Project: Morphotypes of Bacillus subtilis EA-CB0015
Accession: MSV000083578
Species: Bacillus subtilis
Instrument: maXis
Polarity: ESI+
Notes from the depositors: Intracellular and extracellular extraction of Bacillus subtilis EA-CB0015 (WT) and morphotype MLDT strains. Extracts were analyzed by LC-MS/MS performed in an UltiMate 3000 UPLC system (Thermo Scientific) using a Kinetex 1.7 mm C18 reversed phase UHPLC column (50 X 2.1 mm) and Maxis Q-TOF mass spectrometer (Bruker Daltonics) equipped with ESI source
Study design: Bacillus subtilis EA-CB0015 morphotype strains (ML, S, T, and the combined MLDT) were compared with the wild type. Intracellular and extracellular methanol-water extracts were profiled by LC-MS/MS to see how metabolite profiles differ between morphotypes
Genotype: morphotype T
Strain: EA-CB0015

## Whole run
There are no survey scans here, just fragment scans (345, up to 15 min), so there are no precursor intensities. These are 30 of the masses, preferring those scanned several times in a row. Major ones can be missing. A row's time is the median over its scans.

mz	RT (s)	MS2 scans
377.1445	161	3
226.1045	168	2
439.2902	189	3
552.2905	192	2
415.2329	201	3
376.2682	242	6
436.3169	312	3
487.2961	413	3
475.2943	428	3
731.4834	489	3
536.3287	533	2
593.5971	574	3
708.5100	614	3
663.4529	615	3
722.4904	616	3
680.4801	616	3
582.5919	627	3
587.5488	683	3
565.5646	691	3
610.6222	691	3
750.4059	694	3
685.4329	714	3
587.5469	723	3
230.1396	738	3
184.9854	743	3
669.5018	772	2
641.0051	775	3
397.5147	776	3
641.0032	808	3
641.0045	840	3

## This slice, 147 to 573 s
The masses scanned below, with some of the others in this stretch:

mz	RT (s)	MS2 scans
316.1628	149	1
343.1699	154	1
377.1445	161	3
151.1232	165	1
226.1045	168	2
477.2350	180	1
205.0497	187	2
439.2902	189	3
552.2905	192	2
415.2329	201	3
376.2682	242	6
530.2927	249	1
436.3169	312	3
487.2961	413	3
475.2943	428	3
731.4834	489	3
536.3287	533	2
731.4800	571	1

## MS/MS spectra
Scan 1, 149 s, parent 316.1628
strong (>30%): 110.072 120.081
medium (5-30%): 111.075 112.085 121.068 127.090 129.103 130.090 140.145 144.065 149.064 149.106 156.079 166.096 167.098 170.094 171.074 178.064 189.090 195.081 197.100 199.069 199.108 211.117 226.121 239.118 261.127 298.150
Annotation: Fragments with one fitting formula: 140.145 C9H18N+, 120.081 C8H10N+.

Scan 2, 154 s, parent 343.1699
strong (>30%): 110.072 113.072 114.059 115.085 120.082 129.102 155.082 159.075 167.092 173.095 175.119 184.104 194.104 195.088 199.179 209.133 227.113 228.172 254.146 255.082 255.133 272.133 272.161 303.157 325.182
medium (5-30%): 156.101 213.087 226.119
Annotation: Fragments with one fitting formula: 120.082 C8H10N+, 113.072 C5H9N2O+.

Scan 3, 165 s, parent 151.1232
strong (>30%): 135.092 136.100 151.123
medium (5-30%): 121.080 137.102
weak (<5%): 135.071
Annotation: [M+H]+ of C9H14N2; best candidate, uncertain: 2-ethyl-3,5,6-trimethylpyrazine, CCc1nc(C)c(C)nc1C. A better scan would help confirm this.
Possible structures for C9H14N2 [M+H]+ (probability):
  2-ethyl-3,5,6-trimethylpyrazine, CCc1nc(C)c(C)nc1C (0.52)
  Diethylmethyl pyrazine, CCc1ncc(C)nc1CC (0.06)
  other (0.42)
Peaks:
  135.092 C8H11N2+ (CH4 lost)
  151.123 C9H15N2+ (precursor)

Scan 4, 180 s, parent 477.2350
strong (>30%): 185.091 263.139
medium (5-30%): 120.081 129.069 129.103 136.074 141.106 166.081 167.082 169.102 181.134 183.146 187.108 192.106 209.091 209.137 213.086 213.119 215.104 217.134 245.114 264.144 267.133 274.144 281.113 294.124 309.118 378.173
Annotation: Best ion formula, uncertain: C23H33N4O7+. A better scan would help confirm this.
Peaks:
  120.081 C8H10N+
  129.069 C10H9+
  129.103 C6H13N2O+
  167.082 C8H11N2O2+
  169.102 C13H13+
  181.134 C10H17N2O+
  185.091 C8H13N2O3+
  187.108 C8H15N2O3+
  213.119 C5H17N4O5+
  215.104 C9H15N2O4+
  217.134 C13H17N2O+
  245.114 C10H17N2O5+
  263.139 C14H19N2O3+
  274.144 C16H20NO3+
  281.113 C13H17N2O5+
  309.118 C13H17N4O5+

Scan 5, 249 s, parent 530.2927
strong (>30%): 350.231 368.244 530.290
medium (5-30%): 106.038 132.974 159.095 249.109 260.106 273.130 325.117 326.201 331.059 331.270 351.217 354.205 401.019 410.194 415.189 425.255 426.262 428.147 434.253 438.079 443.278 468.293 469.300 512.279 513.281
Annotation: Losses from the precursor: C6H10O5 to 368.244, C6H12O6 to 350.231. Formula candidates: C33H40NO5+, score 0.29.

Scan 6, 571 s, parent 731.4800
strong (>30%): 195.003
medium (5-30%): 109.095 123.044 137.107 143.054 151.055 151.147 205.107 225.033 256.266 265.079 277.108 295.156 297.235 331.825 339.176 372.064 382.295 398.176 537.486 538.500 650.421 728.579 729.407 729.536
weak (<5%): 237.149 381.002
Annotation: Best ion formula, uncertain: C37H73NaO10P+.
Peaks:
  123.044 C7H7O2+
  151.055 C12H7+
  195.003 C3H9NaO6P+
  205.107 C9H17O5+
  277.108 C15H17O5+
  295.156 C16H23O5+

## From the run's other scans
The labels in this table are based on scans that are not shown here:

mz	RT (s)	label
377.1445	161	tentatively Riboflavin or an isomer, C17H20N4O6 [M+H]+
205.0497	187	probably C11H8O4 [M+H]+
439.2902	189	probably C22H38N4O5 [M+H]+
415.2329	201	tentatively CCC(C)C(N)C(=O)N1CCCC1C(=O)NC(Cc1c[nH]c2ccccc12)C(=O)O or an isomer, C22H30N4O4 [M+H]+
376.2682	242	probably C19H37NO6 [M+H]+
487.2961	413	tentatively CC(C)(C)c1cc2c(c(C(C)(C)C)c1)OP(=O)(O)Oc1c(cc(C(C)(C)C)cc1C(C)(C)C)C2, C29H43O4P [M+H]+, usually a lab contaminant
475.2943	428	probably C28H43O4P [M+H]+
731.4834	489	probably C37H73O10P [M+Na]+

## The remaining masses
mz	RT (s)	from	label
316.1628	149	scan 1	unknown
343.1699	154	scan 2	unknown
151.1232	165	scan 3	tentatively 2-ethyl-3,5,6-trimethylpyrazine, C9H14N2 [M+H]+
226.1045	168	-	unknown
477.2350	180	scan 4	tentatively C23H33N4O7+
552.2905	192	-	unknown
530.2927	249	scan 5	unknown
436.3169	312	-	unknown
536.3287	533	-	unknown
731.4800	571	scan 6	tentatively C37H73NaO10P+